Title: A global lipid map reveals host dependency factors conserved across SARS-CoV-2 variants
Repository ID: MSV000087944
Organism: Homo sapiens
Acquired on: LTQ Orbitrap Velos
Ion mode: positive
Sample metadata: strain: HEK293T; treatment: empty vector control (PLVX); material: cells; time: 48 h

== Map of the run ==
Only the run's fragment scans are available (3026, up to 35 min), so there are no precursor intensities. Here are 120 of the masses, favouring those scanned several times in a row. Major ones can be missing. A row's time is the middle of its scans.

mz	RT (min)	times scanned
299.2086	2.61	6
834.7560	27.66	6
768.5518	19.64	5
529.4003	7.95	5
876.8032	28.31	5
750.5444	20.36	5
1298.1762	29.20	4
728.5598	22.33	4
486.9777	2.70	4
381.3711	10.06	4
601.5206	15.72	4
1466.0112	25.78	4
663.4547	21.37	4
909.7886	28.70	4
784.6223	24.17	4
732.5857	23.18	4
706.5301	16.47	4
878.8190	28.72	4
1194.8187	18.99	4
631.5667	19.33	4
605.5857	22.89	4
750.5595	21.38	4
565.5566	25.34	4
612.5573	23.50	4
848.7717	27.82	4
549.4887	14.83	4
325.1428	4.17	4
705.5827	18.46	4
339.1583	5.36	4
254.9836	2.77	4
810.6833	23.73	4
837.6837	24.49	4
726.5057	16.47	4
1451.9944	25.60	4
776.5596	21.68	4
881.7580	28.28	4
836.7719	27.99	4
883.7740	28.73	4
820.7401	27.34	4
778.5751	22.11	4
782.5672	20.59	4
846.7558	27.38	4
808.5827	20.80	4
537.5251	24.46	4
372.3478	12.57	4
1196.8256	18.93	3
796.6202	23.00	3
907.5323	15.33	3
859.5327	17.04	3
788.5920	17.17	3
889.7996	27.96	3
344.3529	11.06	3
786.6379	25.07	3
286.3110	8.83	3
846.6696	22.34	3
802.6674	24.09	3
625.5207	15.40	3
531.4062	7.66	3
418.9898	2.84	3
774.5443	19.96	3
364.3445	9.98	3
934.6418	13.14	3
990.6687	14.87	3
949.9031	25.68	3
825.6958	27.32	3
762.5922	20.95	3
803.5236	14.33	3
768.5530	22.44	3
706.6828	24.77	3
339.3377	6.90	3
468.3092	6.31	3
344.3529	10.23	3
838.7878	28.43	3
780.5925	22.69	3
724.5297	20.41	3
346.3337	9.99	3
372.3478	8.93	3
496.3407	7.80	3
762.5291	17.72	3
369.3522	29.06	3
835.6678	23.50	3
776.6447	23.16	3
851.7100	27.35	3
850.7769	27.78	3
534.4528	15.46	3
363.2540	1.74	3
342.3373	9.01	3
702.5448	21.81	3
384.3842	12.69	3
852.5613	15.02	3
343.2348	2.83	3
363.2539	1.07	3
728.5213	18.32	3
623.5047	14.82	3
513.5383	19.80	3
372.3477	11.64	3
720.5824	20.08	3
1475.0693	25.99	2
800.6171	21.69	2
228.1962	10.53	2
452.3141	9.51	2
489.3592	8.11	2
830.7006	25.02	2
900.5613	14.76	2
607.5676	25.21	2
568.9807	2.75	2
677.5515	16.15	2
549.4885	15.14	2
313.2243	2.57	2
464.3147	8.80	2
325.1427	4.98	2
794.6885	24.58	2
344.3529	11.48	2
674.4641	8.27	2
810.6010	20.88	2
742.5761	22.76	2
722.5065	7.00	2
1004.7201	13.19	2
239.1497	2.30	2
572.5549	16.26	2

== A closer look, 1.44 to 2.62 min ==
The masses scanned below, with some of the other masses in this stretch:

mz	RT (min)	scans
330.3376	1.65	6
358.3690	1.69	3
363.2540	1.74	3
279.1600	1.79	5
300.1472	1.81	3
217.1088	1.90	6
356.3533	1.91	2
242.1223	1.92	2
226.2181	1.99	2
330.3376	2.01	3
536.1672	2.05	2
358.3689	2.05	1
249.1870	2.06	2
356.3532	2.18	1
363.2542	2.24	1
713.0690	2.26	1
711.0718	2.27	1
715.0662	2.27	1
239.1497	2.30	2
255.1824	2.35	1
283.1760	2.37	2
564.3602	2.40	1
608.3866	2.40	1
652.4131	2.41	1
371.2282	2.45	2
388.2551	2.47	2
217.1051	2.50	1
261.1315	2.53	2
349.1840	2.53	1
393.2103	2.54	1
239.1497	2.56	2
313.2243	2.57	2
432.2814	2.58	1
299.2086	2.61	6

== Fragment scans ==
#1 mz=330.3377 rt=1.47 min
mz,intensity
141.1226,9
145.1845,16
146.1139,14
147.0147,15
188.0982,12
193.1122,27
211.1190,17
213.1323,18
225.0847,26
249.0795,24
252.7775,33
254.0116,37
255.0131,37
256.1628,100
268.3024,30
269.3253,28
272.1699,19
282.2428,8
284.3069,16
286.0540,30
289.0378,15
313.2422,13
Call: Ion formula probably C20H44NO2+. A better scan would help confirm this. Much of the strong signal is not assigned to this ion.

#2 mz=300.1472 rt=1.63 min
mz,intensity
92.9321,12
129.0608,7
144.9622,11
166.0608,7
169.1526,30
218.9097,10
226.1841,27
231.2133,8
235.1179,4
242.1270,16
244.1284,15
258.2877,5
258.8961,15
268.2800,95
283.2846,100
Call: Ion formula probably C14H23ClN3O2+. A better scan would help confirm this. Much of the strong signal is not assigned to this ion.

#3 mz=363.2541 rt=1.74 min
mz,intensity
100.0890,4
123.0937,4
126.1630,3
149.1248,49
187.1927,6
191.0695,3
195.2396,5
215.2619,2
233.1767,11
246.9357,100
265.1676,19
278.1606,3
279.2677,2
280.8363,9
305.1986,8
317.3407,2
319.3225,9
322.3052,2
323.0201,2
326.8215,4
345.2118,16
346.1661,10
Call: Ion formula probably C22H35O4+. A better scan would help confirm this. Much of the strong signal is not assigned to this ion.

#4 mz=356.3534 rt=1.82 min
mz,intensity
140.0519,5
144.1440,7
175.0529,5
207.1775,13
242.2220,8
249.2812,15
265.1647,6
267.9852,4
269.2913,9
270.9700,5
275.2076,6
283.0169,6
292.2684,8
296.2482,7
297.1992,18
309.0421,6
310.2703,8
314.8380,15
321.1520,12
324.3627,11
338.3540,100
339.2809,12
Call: Ion formula probably C22H46NO2+. A better scan would help confirm this. Much of the strong signal is not assigned to this ion.

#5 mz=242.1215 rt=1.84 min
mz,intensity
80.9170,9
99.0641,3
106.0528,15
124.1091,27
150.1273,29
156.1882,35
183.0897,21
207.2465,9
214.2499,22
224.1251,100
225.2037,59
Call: Ion formula probably C12H20NO2S+. A better scan would help confirm this. Much of the strong signal is not assigned to this ion.

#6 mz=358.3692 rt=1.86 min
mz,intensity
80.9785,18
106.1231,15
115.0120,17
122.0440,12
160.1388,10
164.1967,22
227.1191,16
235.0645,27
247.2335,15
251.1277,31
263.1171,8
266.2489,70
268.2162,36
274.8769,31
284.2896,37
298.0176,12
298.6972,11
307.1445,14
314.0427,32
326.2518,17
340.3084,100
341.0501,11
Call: Ion formula probably C22H48NO2+. A better scan would help confirm this. Much of the strong signal is not assigned to this ion.

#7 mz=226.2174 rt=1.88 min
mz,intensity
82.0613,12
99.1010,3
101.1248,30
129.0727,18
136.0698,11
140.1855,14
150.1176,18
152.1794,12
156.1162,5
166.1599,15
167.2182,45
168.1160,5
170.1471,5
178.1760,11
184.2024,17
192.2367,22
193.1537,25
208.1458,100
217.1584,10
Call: Ion formula probably C14H28NO+. A better scan would help confirm this. Much of the strong signal is not assigned to this ion.

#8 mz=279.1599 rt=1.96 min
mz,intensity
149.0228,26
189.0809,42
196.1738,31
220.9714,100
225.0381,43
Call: Ion formula probably C16H23O4+. A better scan would help confirm this.

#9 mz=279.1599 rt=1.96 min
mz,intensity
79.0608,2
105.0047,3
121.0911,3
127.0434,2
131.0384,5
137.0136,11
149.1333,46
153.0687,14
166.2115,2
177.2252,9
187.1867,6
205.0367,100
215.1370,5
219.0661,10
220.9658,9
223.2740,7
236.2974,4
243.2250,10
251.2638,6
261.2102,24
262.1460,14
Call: Ion formula probably C16H23O4+. A better scan would help confirm this. Much of the strong signal is not assigned to this ion.

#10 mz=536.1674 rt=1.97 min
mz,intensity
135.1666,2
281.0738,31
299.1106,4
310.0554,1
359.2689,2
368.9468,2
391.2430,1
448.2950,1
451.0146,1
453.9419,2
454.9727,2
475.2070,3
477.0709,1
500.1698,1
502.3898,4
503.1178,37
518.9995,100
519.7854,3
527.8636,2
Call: Reads as siloxane background ion. A better scan would help confirm this. Estimated probability 0.90.

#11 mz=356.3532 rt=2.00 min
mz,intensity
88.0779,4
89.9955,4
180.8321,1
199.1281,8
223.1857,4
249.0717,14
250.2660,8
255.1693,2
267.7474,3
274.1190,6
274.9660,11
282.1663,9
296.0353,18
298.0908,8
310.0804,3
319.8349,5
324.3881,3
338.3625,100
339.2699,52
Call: Ion formula probably C22H46NO2+. A better scan would help confirm this. Much of the strong signal is not assigned to this ion.

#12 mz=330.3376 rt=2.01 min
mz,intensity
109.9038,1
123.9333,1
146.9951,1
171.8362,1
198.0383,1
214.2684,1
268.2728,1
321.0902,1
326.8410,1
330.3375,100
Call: Ion formula probably C20H44NO2+. A better scan would help confirm this.

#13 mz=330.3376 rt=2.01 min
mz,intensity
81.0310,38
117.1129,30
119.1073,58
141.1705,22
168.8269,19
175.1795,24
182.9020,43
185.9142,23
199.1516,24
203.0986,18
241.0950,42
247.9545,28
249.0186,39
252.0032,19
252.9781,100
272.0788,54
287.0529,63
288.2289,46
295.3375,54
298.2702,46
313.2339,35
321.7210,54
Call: Ion formula probably C20H44NO2+. A better scan would help confirm this. Much of the strong signal is not assigned to this ion.

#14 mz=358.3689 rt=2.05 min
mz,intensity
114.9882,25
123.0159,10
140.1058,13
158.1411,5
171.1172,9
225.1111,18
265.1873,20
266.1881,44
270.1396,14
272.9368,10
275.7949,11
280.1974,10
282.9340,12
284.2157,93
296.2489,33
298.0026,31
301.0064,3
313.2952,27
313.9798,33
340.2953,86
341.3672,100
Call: Ion formula probably C22H48NO2+. Much of the strong signal is not assigned to this ion.

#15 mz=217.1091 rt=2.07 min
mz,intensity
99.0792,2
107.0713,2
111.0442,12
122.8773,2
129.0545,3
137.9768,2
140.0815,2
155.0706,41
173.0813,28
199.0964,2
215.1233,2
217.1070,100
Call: Fragments with one fitting formula: 173.0813 C8H13O4+, 155.0706 C8H11O3+, 111.0442 C6H7O2+.

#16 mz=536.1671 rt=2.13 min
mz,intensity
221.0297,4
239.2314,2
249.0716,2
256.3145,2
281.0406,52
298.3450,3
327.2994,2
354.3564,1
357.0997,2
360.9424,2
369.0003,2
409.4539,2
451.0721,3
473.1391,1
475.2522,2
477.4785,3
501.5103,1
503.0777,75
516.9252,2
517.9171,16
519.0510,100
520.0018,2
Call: Reads as siloxane background ion. A better scan would help confirm this. Estimated probability 0.93.

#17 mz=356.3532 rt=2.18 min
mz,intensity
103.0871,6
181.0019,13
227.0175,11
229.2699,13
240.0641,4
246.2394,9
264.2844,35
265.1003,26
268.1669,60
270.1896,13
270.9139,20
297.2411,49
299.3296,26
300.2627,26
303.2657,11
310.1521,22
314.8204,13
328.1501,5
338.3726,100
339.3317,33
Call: Ion formula probably C22H46NO2+. A better scan would help confirm this. Much of the strong signal is not assigned to this ion.

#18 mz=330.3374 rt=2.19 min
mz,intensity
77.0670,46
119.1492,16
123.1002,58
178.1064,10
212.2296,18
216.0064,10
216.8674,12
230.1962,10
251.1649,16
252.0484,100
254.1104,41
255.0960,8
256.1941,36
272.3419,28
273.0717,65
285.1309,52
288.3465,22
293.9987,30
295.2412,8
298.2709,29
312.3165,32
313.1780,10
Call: Ion formula probably C20H44NO2+. Much of the strong signal is not assigned to this ion.

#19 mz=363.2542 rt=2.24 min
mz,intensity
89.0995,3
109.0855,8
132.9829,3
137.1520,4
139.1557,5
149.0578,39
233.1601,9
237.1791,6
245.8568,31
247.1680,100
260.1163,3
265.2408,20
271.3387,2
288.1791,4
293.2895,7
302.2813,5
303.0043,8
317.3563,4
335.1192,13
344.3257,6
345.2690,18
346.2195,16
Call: Ion formula probably C22H35O4+. A better scan would help confirm this. Much of the strong signal is not assigned to this ion.

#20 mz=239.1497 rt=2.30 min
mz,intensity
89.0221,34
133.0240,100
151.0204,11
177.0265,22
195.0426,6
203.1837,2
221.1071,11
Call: Composition C10H23O6+; not identified further. A better scan would help confirm this. Much of the strong signal is not assigned to this ion.

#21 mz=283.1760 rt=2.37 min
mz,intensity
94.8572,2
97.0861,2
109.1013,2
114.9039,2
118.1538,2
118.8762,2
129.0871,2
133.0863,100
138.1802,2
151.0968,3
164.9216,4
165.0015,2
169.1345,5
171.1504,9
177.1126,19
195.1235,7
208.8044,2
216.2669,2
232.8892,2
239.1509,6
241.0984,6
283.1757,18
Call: Tentatively Hexaethylene glycol, OCCOCCOCCOCCOCCOCCO or a related isomer (C12H26O7, [M+H]+). A better scan would help confirm this. Estimated probability 0.54.
Chance of each structure for C12H26O7 [M+H]+:
- 31% Hexaethylene glycol, OCCOCCOCCOCCOCCOCCO
- 69% not listed
Peak formulas, by exact mass:
- 133.0863 C6H13O3+ loss of C6H14O4
- 177.1126 C8H17O4+ loss of C4H10O3
- 195.1235 C8H19O5+ loss of C4H8O2
- 283.1757 precursor

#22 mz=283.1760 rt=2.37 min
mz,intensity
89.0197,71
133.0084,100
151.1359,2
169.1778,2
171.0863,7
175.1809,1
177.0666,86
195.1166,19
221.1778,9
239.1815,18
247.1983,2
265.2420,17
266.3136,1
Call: Ion formula probably C12H27O7+. A better scan would help confirm this. Much of the strong signal is not assigned to this ion.

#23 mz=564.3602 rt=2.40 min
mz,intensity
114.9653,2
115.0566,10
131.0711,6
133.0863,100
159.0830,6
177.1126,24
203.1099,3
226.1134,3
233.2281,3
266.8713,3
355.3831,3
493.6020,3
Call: Likely dodecaethylene glycol, OCCOCCOCCOCCOCCOCCOCCOCCOCCOCCOCCOCCO (C24H50O13, [M+NH4]+). Estimated probability 0.74. Likely class: Organooxygen compounds.
Chance of each structure for C24H50O13 [M+NH4]+:
- 74% dodecaethylene glycol, OCCOCCOCCOCCOCCOCCOCCOCCOCCOCCOCCOCCO
- 26% not listed
Peak formulas, by exact mass:
- 131.0711 C6H11O3+
- 133.0863 C6H13O3+
- 177.1126 C8H17O4+

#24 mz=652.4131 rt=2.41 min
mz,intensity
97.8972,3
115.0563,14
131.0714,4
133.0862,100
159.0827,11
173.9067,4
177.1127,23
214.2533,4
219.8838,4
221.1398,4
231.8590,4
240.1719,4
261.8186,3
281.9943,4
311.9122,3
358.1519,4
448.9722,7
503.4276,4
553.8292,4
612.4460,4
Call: Likely HO-PEG14-OH, OCCOCCOCCOCCOCCOCCOCCOCCOCCOCCOCCOCCOCCOCCO (C28H58O15, [M+NH4]+). A better scan would help confirm this. Estimated probability 0.72.
Chance of each structure for C28H58O15 [M+NH4]+:
- 72% HO-PEG14-OH, OCCOCCOCCOCCOCCOCCOCCOCCOCCOCCOCCOCCOCCOCCO
- 28% not listed
Peak formulas, by exact mass:
- 133.0862 C6H13O3+
- 177.1127 C8H17O4+
- 221.1398 C10H21O5+

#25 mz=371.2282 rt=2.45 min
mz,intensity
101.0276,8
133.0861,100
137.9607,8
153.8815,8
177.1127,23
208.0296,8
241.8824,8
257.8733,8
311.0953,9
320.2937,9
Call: Ion formula probably C16H35O9+. Estimated probability 0.83.
Peak formulas, by exact mass:
- 133.0861 C6H13O3+
- 177.1127 C8H17O4+ loss of C8H18O5

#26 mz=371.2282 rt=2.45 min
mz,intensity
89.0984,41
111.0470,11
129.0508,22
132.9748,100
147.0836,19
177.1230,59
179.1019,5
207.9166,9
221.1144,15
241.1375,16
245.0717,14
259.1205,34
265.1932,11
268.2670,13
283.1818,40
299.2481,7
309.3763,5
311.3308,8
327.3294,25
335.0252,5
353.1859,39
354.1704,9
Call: Composition C16H35O9+; not identified further. A better scan would help confirm this. Much of the strong signal is not assigned to this ion.

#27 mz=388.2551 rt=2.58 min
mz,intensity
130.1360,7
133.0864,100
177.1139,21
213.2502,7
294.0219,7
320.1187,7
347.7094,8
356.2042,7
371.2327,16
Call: Likely Octaethylene glycol, OCCOCCOCCOCCOCCOCCOCCOCCO (C16H34O9, [M+NH4]+). A better scan would help confirm this. Estimated probability 0.72.
Chance of each structure for C16H34O9 [M+NH4]+:
- 72% Octaethylene glycol, OCCOCCOCCOCCOCCOCCOCCOCCO
- 28% not listed
Peak formulas, by exact mass:
- 133.0864 C6H13O3+

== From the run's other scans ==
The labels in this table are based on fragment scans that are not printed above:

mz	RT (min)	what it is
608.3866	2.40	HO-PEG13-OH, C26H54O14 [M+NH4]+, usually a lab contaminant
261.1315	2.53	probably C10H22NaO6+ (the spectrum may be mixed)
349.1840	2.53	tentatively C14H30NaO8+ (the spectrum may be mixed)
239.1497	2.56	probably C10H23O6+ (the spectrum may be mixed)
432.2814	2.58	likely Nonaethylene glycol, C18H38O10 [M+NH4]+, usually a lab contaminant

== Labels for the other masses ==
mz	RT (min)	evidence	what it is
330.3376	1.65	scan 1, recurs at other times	tentatively C20H44NO2+ (the spectrum may be mixed) (perhaps background, or a peak's tail)
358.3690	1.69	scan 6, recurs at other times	tentatively C22H48NO2+ (the spectrum may be mixed) (perhaps background, or a peak's tail)
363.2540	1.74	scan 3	tentatively C22H35O4+ (the spectrum may be mixed)
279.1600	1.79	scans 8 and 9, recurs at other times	tentatively C16H23O4+ (perhaps background, or a peak's tail)
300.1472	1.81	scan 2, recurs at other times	tentatively C14H23ClN3O2+ (the spectrum may be mixed) (perhaps background, or a peak's tail)
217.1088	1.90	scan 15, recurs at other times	unknown (perhaps background, or a peak's tail)
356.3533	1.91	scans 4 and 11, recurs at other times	tentatively C22H46NO2+ (the spectrum may be mixed) (perhaps background, or a peak's tail)
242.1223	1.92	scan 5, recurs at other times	tentatively C12H20NO2S+ (the spectrum may be mixed) (perhaps background, or a peak's tail)
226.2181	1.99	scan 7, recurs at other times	tentatively C14H28NO+ (the spectrum may be mixed) (perhaps background, or a peak's tail)
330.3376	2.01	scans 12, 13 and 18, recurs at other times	tentatively C20H44NO2+ (perhaps background, or a peak's tail)
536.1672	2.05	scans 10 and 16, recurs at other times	probably a siloxane background ion (perhaps background, or a peak's tail)
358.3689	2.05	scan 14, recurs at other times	tentatively C22H48NO2+ (the spectrum may be mixed) (perhaps background, or a peak's tail)
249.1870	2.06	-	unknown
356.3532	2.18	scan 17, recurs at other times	tentatively C22H46NO2+ (the spectrum may be mixed) (perhaps background, or a peak's tail)
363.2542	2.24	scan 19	tentatively C22H35O4+ (the spectrum may be mixed)
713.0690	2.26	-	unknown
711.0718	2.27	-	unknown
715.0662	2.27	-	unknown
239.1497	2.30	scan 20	probably C10H23O6+ (the spectrum may be mixed)
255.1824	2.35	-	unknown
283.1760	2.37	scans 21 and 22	tentatively Hexaethylene glycol or an isomer, C12H26O7 [M+H]+, usually a lab contaminant
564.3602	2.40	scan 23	likely dodecaethylene glycol, C24H50O13 [M+NH4]+, usually a lab contaminant
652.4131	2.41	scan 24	likely HO-PEG14-OH, C28H58O15 [M+NH4]+, usually a lab contaminant
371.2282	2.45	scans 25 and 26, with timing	probably [M+H]+ of the molecule that gives 388.2551 (likely Octaethylene glycol), usually a lab contaminant
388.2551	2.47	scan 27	likely Octaethylene glycol, C16H34O9 [M+NH4]+, usually a lab contaminant
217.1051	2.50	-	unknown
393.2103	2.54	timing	probably [M+Na]+ of the molecule that gives 388.2551 (likely Octaethylene glycol), usually a lab contaminant
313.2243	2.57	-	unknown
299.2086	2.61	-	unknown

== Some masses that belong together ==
- At 2.47 min, 3 masses probably come from one molecule, likely Octaethylene glycol (C16H34O9), usually a lab contaminant: 388.2551 [M+NH4]+, 371.2282 [M+H]+ and 393.2103 [M+Na]+.